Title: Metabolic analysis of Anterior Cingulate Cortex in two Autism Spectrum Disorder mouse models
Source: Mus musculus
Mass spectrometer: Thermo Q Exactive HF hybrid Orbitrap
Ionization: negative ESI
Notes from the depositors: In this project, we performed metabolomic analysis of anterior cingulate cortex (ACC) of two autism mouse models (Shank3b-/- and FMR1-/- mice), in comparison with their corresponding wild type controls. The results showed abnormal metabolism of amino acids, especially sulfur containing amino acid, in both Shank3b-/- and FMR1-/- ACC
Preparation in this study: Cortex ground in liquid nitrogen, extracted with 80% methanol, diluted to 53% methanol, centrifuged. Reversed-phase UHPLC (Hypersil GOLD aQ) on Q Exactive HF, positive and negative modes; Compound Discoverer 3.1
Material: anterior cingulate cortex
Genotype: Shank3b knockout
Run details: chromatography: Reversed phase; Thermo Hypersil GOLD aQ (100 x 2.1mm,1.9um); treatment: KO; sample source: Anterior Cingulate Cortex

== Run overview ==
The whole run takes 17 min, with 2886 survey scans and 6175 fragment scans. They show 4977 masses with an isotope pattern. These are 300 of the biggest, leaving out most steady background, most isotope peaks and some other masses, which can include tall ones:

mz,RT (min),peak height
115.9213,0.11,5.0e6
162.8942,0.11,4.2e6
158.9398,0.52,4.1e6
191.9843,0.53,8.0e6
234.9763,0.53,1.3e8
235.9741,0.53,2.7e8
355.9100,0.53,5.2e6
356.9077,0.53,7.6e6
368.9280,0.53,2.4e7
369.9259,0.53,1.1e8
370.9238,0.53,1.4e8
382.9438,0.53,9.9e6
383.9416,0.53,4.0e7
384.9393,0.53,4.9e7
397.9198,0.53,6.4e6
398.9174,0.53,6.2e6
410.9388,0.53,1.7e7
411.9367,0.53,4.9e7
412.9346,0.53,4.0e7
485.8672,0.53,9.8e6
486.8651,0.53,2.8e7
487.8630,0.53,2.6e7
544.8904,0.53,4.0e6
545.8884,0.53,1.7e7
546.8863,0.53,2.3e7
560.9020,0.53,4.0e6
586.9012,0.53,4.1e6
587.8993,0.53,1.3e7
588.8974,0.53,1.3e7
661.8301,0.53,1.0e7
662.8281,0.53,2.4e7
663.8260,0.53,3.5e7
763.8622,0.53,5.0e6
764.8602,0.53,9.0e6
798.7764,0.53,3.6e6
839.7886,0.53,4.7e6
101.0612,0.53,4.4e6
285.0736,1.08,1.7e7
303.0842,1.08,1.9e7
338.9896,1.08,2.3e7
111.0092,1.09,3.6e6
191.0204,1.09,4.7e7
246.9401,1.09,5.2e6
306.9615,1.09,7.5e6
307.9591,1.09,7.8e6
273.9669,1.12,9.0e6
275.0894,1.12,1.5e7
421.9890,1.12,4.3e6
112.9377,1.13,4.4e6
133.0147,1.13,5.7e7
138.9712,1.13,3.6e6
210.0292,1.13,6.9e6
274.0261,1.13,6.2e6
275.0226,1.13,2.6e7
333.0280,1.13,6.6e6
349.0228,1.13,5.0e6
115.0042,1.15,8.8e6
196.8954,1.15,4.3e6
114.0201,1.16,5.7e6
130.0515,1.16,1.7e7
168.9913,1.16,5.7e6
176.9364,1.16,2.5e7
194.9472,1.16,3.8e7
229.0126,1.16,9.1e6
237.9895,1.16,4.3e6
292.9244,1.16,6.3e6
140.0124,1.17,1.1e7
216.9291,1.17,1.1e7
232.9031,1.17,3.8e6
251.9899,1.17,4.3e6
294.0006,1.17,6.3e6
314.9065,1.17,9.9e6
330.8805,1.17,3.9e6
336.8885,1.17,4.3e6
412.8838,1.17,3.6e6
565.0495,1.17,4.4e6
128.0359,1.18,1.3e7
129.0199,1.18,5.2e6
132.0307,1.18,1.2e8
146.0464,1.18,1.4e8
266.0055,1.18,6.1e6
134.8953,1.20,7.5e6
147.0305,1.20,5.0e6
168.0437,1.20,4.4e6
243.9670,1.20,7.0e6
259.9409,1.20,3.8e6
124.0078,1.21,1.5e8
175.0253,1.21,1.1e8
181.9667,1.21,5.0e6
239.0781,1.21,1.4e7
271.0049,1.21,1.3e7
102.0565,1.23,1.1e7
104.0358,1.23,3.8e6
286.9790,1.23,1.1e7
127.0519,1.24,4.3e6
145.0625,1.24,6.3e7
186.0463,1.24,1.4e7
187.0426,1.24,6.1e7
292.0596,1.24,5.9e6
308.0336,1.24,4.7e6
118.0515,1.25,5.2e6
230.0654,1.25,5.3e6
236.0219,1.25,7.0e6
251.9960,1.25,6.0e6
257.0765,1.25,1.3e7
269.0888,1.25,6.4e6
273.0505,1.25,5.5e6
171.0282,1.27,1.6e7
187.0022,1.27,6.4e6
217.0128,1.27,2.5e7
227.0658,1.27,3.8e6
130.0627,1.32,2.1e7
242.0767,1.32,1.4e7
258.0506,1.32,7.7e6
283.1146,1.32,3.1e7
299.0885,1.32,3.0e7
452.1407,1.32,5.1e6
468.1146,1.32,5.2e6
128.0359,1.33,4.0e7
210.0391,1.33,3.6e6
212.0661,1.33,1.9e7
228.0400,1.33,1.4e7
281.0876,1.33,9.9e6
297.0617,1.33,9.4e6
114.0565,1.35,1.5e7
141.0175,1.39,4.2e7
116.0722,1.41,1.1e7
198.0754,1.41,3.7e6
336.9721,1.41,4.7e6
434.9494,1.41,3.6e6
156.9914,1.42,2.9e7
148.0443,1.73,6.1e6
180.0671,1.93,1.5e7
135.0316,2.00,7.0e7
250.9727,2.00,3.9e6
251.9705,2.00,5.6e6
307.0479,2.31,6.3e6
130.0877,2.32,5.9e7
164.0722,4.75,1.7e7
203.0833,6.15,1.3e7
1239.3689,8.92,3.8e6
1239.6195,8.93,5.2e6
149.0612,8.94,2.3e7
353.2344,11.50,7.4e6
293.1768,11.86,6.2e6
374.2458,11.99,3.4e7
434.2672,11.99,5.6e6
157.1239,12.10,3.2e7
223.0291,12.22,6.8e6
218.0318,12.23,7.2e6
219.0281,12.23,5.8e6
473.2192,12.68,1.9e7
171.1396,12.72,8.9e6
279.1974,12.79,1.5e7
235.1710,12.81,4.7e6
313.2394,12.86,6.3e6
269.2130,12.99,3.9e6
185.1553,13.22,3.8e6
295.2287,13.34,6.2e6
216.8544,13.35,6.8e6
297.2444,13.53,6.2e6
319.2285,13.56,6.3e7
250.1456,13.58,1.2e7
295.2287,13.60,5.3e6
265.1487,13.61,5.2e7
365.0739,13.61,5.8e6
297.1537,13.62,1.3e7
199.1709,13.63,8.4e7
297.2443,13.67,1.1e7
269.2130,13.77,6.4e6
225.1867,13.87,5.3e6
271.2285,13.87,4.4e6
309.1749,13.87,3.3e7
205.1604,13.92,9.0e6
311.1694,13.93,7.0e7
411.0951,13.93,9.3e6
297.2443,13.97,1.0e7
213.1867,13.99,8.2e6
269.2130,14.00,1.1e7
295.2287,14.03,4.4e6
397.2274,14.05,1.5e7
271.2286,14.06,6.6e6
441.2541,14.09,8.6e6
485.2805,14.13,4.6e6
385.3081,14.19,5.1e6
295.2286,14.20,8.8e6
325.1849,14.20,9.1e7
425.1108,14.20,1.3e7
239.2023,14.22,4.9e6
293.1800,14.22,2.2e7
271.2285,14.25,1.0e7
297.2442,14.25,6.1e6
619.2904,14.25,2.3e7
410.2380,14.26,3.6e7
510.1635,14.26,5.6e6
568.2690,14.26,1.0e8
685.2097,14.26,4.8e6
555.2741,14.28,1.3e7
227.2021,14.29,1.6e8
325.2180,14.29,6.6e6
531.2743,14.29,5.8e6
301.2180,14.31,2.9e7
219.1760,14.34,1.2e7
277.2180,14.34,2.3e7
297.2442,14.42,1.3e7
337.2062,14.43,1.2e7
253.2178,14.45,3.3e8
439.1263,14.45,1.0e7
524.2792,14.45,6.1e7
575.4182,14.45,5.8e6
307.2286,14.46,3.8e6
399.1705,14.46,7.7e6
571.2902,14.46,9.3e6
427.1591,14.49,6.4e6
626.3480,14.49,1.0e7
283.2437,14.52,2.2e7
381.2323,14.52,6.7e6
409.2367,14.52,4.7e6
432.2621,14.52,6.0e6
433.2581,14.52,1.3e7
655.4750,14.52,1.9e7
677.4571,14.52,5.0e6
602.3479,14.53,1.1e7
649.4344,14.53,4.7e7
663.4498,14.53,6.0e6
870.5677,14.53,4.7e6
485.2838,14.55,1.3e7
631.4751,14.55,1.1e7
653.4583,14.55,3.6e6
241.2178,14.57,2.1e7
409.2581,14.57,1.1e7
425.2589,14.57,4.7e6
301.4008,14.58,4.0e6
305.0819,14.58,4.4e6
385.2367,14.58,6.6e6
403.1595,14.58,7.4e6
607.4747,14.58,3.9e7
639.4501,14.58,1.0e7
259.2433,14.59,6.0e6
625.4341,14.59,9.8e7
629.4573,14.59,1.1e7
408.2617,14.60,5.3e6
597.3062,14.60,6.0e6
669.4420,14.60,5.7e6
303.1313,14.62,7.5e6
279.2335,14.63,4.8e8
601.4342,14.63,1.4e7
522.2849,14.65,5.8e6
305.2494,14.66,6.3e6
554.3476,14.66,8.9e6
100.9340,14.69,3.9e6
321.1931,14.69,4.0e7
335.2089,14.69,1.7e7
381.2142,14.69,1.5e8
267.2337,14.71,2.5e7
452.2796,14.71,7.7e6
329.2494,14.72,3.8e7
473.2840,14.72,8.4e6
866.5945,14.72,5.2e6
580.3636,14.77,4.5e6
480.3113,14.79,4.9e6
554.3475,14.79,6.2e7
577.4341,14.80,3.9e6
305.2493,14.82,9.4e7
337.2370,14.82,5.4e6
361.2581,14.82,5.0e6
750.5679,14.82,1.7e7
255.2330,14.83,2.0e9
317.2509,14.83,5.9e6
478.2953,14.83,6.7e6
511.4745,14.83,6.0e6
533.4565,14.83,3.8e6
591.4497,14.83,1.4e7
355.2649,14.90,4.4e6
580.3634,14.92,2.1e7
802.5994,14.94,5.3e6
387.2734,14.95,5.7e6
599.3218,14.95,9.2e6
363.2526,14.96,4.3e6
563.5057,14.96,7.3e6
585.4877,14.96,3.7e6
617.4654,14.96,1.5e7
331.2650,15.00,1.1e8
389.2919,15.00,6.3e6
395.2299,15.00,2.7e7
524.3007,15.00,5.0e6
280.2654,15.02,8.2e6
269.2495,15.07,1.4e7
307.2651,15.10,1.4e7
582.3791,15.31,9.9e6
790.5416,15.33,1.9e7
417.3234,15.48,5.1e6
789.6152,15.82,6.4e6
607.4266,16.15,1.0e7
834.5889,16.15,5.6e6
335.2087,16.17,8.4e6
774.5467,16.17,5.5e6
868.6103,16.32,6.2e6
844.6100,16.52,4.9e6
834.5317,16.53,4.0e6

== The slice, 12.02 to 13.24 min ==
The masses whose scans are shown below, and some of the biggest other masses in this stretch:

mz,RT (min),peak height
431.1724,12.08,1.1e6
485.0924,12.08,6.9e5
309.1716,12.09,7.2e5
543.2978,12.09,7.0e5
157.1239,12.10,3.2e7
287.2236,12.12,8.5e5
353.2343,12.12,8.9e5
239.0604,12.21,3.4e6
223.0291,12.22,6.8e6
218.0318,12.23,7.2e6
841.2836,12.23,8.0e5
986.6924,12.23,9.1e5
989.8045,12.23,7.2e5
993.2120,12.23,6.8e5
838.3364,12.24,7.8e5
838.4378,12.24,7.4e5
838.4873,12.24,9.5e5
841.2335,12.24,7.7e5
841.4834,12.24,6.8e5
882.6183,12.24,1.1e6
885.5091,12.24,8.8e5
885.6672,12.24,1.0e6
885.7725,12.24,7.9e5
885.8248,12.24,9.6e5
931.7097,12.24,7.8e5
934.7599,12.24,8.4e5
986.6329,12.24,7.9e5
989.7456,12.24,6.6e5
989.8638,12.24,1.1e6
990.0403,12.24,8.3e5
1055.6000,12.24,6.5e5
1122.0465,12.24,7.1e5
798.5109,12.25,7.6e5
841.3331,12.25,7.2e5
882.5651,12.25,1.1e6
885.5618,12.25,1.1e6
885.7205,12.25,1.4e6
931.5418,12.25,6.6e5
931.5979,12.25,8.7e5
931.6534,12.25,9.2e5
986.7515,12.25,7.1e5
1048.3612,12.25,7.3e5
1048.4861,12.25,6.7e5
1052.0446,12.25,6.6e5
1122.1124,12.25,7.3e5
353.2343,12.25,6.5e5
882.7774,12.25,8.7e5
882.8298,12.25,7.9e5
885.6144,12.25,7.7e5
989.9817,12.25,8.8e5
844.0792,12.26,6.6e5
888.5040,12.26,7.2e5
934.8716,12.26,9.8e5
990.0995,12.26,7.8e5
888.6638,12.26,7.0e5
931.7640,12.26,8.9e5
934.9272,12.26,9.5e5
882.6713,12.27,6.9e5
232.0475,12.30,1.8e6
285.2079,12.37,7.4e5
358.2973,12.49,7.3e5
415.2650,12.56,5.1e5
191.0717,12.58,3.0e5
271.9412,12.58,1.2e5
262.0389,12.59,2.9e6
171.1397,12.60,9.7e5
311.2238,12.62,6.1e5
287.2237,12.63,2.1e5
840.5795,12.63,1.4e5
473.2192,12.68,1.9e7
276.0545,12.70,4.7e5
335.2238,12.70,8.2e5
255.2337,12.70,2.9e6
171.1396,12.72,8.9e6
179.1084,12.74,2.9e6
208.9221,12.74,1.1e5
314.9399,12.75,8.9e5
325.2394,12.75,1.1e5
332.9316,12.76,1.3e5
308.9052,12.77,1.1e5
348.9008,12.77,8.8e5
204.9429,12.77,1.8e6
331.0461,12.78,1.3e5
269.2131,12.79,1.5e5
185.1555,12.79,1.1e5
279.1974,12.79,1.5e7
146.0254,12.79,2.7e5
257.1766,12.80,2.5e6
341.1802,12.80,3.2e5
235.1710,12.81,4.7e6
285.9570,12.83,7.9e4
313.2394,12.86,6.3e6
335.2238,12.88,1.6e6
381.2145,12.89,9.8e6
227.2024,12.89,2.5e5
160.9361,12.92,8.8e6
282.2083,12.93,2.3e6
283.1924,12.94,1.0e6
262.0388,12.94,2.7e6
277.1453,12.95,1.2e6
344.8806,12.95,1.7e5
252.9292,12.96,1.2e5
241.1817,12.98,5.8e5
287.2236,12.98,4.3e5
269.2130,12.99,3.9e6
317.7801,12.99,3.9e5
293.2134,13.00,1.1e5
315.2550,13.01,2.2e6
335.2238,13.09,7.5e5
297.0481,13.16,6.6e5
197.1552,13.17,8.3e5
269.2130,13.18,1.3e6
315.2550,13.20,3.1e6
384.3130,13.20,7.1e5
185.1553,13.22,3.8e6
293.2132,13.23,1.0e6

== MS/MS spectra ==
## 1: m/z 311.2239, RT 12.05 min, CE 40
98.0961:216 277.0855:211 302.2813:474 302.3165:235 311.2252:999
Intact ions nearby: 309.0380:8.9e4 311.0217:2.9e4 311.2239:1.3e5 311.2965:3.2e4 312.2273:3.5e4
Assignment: Ion formula probably C18H31O4-.

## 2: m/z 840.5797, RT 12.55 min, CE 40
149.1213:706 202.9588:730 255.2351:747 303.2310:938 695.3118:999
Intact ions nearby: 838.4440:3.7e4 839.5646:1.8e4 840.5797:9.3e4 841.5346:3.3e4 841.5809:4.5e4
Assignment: Ion formula probably C46H83NO10P-. This scan alone may not settle the call.

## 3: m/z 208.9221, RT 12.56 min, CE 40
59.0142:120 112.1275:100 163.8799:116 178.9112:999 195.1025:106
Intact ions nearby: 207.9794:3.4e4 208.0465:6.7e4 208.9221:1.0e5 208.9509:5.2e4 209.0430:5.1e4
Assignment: Losses from the precursor: CH2O to 178.9112. Formula: undetermined. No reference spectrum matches. The spectrum may be mixed.

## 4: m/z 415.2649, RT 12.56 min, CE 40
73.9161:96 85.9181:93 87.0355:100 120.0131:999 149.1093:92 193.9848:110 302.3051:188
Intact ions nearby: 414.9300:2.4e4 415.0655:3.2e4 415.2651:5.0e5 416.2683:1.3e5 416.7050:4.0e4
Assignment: Candidate ion formulas, none certain: C21H39N2O4S-, score 0.13. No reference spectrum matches.

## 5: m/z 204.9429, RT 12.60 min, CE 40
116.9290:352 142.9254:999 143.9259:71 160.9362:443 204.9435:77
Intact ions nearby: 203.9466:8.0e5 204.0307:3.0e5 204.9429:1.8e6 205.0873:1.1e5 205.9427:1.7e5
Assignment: Likely inorganic or metal-containing ion.

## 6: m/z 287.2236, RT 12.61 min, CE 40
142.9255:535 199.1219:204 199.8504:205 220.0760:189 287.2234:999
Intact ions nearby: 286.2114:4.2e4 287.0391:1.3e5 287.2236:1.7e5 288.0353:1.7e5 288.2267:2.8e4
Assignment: Ion formula probably C16H31O4-.

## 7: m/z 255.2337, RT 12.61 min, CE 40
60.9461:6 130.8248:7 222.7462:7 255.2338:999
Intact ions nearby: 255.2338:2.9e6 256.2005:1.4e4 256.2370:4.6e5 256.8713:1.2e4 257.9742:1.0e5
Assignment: The ion is C16H31O2-.

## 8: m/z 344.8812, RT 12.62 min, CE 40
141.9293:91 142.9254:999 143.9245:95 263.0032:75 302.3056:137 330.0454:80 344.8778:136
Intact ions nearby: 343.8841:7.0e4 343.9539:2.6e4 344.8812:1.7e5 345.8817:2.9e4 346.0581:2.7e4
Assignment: Likely inorganic or metal-containing ion.

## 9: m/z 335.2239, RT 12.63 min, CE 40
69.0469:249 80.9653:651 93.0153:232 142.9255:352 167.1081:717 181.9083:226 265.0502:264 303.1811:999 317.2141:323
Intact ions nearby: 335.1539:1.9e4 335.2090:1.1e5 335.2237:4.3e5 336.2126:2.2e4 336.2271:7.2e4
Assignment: Ion formula probably C20H31O4-. Some main peaks are unassigned, so the spectrum may be mixed.

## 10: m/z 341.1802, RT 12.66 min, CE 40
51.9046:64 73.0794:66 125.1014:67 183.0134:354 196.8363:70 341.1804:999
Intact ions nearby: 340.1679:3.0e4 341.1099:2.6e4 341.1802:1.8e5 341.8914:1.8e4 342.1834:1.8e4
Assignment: Ion formula probably C18H29O4S-. This scan alone may not settle the call.
Peaks:
341.1804 precursor
183.0134 C8H7O3S-

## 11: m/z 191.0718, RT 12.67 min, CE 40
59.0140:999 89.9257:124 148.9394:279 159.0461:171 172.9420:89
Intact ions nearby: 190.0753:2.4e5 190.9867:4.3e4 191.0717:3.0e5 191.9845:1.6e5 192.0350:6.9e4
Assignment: Losses from the precursor: CH4O to 159.0461. Candidate ion formulas, none certain: C11H11O3-, score 0.82. If right, neutral C11H12O3, [M-H]-. Assuming C11H11O3-: peaks explained: 159.0461 C10H7O2-, 59.0140 C2H3O2-. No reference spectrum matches.

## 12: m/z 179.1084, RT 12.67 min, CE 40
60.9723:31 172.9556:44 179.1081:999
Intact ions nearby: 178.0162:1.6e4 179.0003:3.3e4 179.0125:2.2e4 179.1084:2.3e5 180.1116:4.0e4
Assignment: Ion formula probably C11H15O2-. This scan alone may not settle the call.

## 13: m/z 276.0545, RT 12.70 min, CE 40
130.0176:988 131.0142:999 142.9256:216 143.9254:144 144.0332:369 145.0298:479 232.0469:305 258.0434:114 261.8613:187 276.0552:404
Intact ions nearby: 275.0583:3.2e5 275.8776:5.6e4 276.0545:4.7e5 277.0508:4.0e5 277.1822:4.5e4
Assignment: Losses from the precursor: H2O to 258.0434. Candidate ion formulas, none certain: C13H11ClN3O2-, score 0.14. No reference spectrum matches.

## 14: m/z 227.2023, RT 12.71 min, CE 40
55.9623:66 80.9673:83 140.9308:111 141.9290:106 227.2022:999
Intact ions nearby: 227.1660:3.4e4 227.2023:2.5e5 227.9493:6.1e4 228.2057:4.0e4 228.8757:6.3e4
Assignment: The ion is C14H27O2-.

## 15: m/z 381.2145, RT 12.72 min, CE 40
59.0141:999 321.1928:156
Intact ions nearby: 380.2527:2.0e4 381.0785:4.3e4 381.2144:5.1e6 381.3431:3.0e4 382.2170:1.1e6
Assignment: Losses from the precursor: C2H4O2 to 321.1928. Candidate ion formulas, none certain: C17H33O9-, score 0.89. Assuming C17H33O9-: assigned ions: 321.1928 C15H29O7-, 59.0141 C2H3O2-. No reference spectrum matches.

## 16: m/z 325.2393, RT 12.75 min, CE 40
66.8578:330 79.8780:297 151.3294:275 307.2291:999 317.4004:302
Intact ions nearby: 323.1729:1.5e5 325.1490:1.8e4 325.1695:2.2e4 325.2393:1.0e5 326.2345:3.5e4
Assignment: The ion is C19H33O4-. This scan alone may not settle the call.

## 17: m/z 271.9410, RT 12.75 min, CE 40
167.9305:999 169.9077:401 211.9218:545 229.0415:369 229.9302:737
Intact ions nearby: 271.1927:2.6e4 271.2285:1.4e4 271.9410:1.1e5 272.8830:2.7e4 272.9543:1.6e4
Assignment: Likely inorganic or metal-containing ion.

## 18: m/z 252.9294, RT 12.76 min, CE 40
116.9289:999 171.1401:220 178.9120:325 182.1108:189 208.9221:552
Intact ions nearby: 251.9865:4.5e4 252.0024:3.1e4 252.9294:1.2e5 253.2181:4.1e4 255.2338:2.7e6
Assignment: Likely inorganic or metal-containing ion.

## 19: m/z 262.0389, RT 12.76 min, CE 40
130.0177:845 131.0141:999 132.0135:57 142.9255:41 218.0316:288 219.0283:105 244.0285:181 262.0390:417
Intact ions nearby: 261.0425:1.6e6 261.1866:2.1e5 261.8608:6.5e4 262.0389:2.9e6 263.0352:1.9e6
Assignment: Likely metal adduct ion.

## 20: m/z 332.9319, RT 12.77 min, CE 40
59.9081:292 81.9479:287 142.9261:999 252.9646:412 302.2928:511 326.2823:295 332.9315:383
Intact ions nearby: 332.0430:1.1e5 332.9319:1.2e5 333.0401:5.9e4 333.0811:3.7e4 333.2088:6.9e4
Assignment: Likely inorganic or metal-containing ion. The spectrum may be mixed.

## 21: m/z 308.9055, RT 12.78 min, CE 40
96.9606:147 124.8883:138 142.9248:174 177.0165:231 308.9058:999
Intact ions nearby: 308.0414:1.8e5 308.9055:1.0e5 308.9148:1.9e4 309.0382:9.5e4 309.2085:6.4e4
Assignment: Likely inorganic or metal-containing ion. The spectrum may be mixed.

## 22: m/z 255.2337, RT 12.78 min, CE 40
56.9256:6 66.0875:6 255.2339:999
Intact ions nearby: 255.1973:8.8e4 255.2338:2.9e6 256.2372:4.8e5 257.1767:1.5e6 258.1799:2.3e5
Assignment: Ion formula probably C16H31O2-. This scan alone may not settle the call.

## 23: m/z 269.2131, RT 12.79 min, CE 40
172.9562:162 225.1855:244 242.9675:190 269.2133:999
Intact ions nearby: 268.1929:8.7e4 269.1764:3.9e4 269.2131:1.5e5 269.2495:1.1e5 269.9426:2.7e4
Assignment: Ion formula probably C16H29O3-. The spectrum may be mixed.

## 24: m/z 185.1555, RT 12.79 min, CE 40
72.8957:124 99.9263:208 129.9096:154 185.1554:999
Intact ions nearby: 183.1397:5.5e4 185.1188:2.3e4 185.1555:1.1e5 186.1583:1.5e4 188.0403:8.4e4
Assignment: Likely formula C11H22O2 ([M-H]-, ion C11H21O2-).

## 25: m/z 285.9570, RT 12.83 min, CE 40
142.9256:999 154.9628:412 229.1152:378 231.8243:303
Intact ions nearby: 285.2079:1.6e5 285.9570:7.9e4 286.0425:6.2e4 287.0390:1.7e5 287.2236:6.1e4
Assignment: Likely inorganic or metal-containing ion. The spectrum may be mixed.

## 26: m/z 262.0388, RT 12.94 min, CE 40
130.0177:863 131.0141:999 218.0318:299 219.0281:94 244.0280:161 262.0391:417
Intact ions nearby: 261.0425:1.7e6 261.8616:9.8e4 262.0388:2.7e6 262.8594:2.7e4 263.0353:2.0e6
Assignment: Likely metal adduct ion.

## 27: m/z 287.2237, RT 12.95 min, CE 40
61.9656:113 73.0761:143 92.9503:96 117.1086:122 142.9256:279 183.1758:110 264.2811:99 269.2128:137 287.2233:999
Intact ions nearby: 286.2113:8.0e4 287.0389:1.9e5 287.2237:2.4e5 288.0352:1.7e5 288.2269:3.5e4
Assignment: Ion formula probably C16H31O4-.

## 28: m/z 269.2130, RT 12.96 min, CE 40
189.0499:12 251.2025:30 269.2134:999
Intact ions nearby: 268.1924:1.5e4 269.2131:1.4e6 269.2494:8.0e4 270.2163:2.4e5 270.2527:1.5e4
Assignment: The ion is C16H29O3-. This scan alone may not settle the call.
Peaks:
269.2134 precursor
251.2025 C16H27O2- loss of H2O

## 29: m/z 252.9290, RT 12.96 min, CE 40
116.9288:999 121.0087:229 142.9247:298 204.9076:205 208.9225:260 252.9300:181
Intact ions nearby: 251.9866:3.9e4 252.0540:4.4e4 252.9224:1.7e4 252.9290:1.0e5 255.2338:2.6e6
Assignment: Likely inorganic or metal-containing ion. The spectrum may be mixed.

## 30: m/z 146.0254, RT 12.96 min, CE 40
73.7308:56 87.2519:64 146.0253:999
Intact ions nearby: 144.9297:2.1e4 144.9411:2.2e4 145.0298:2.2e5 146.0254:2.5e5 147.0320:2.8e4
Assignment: Ion formula probably C8H4NO2-. This scan alone may not settle the call.

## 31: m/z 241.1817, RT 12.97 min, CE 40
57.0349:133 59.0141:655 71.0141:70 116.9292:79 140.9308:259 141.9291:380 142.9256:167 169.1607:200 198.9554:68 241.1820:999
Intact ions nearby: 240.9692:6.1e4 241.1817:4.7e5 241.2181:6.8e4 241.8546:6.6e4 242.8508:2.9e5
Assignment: The ion is C14H25O3-.
Peaks:
241.1820 precursor
169.1607 C11H21O- loss of C3H4O2
71.0141 C3H3O2-
59.0141 C2H3O2-
57.0349 C3H5O-

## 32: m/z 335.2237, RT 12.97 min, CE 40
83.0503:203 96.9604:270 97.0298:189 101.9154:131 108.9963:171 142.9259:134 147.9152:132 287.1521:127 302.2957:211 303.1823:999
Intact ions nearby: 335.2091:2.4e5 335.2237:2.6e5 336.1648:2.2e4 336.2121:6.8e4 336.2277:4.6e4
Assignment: Ion formula probably C20H31O4-. The spectrum may be mixed.

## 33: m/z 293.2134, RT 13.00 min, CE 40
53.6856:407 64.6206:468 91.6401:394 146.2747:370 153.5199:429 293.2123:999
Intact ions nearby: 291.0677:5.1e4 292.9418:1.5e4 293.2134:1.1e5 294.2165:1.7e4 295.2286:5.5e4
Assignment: Ion formula probably C18H29O3-. This scan alone may not settle the call. Some main peaks are unassigned, so the spectrum may be mixed.

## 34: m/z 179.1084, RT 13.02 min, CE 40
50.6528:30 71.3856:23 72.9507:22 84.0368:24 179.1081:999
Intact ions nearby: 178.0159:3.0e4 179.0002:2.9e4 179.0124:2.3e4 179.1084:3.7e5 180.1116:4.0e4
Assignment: Ion formula probably C11H15O2-. This scan alone may not settle the call.

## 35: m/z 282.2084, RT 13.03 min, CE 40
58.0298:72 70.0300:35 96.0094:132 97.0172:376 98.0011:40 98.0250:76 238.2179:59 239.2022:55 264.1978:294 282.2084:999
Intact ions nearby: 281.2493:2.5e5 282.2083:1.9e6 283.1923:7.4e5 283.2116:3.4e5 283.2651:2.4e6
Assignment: Tentatively the lipid FA 16:2;O2 amide (C16H29NO3, [M-H]-).
Peaks:
282.2084 precursor
264.1978 C16H26NO2- loss of H2O
239.2022 C15H27O2- loss of HNCO
238.2179 C15H28NO- loss of CO2
98.0250 C4H4NO2-
98.0011 C4H2O3-•
97.0172 C4H3NO2-•
96.0094 C4H2NO2-
70.0300 C3H4NO-
58.0298 C2H4NO-

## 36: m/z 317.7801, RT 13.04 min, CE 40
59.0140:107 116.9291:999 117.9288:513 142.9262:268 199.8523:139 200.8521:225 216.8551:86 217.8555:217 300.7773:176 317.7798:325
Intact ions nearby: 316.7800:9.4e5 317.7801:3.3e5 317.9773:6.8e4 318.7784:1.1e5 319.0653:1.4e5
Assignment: Likely inorganic or metal-containing ion.

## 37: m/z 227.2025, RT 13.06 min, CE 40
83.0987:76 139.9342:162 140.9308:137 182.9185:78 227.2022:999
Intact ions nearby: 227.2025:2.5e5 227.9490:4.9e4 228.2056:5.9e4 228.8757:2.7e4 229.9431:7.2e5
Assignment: The ion is C14H27O2-.

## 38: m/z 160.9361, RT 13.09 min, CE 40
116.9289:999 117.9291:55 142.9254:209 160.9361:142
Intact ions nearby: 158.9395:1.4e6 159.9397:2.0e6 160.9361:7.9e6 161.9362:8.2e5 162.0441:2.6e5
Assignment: Likely inorganic or metal-containing ion.

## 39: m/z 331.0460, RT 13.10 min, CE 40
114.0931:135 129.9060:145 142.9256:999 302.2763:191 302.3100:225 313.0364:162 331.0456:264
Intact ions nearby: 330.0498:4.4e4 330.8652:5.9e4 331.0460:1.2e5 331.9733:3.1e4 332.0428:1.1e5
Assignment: Losses from the precursor: H2O to 313.0364. Candidate ion formulas, none certain: C16H16BrN2O-, score 0.65. If right, neutral C16H17BrN2O, [M-H]-. Assuming C16H16BrN2O-: peaks explained: 313.0364 C16H14BrN2-, 142.9256 C3BrN2-, 114.0931 C6H12NO-. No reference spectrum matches.

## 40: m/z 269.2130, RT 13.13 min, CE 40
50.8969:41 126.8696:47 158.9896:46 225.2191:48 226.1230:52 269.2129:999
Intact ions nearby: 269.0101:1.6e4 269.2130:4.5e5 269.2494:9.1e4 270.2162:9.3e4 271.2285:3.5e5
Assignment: Ion formula probably C16H29O3-. This scan alone may not settle the call.

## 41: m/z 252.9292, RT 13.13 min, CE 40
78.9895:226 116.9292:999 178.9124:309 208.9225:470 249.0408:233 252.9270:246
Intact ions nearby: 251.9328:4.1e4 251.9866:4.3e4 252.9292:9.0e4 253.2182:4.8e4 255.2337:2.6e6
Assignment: Likely inorganic or metal-containing ion. The spectrum may be mixed.

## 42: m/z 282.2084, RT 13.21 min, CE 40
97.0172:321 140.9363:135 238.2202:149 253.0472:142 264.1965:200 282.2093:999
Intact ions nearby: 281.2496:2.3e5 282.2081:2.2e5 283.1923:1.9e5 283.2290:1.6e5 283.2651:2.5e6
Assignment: The ion is C16H28NO3-.

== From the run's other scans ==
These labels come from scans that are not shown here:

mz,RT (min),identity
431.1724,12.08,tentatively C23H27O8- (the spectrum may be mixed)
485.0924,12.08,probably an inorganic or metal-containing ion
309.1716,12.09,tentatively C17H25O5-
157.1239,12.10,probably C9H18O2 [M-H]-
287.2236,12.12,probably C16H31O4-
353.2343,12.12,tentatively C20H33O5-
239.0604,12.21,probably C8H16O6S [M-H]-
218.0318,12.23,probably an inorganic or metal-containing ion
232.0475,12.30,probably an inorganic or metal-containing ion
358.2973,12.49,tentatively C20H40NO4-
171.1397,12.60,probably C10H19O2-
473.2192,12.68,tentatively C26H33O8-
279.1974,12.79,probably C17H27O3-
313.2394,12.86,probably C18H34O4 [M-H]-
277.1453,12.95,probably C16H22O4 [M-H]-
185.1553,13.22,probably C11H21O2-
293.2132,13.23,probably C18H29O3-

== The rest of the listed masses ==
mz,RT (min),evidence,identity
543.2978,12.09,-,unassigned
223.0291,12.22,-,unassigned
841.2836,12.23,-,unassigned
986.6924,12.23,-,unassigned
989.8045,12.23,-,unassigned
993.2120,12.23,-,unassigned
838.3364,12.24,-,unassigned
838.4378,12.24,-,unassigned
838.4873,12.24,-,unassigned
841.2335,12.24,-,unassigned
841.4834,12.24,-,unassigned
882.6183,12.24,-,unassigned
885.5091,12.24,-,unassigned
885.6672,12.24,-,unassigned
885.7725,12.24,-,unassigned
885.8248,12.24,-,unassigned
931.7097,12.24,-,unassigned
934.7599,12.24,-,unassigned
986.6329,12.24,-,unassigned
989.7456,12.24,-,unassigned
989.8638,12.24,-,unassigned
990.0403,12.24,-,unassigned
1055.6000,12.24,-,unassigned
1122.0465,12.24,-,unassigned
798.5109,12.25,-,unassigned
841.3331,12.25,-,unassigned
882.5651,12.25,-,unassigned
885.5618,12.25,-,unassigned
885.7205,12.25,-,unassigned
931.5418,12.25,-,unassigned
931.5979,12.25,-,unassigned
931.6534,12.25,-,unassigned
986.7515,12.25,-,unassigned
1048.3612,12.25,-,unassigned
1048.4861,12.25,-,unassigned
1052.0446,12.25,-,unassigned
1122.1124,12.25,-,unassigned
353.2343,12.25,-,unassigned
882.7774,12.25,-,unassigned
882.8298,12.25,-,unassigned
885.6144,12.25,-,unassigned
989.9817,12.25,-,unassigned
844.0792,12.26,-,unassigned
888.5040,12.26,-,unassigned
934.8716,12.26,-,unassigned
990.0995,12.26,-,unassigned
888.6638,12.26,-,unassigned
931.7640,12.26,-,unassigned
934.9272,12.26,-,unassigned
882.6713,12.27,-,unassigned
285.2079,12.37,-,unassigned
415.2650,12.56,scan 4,unassigned
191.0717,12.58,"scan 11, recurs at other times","unassigned (perhaps background, or a peak's tail)"
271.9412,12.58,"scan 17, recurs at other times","probably an inorganic or metal-containing ion (perhaps background, or a peak's tail)"
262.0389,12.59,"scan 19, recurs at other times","probably a metal adduct ion (perhaps background, or a peak's tail)"
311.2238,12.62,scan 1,tentatively C18H31O4-
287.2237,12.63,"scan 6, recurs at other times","tentatively C16H31O4- (perhaps background, or a peak's tail)"
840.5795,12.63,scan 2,tentatively C46H83NO10P-
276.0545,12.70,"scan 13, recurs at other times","unassigned (perhaps background, or a peak's tail)"
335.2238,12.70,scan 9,tentatively C20H31O4- (the spectrum may be mixed)
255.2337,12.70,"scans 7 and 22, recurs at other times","probably C16H31O2- (perhaps background, or a peak's tail)"
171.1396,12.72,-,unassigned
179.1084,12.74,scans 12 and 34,tentatively C11H15O2-
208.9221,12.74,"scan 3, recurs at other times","unassigned (perhaps background, or a peak's tail)"
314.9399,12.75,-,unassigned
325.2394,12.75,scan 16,probably C19H33O4-
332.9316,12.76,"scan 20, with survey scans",probably an isotope peak of 330.9348
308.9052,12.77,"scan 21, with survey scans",probably an isotope peak of 306.9080
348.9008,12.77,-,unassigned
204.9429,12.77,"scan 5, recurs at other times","probably an inorganic or metal-containing ion (perhaps background, or a peak's tail)"
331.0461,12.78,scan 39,unassigned
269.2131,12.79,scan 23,tentatively C16H29O3- (the spectrum may be mixed)
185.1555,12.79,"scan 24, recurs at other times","probably C11H22O2 [M-H]- (perhaps background, or a peak's tail)"
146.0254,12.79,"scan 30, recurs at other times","tentatively C8H4NO2- (perhaps background, or a peak's tail)"
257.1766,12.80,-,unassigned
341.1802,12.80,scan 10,tentatively C18H29O4S-
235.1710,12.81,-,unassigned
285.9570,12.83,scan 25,probably an inorganic or metal-containing ion
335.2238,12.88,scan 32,tentatively C20H31O4- (the spectrum may be mixed)
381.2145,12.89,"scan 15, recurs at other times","unassigned (perhaps background, or a peak's tail)"
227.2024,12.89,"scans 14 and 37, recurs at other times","probably C14H27O2- (perhaps background, or a peak's tail)"
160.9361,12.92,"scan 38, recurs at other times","probably an inorganic or metal-containing ion (perhaps background, or a peak's tail)"
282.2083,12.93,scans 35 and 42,"tentatively FA 16:2;O2 amide, C16H29NO3 [M-H]-"
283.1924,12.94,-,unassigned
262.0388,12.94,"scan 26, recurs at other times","probably a metal adduct ion (perhaps background, or a peak's tail)"
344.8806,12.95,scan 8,probably an inorganic or metal-containing ion
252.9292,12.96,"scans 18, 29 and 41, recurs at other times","probably an inorganic or metal-containing ion (perhaps background, or a peak's tail)"
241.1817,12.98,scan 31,C14H25O3-
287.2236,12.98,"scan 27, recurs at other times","tentatively C16H31O4- (perhaps background, or a peak's tail)"
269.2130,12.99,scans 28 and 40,probably C16H29O3-
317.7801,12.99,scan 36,probably an inorganic or metal-containing ion
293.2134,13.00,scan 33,tentatively C18H29O3- (the spectrum may be mixed)
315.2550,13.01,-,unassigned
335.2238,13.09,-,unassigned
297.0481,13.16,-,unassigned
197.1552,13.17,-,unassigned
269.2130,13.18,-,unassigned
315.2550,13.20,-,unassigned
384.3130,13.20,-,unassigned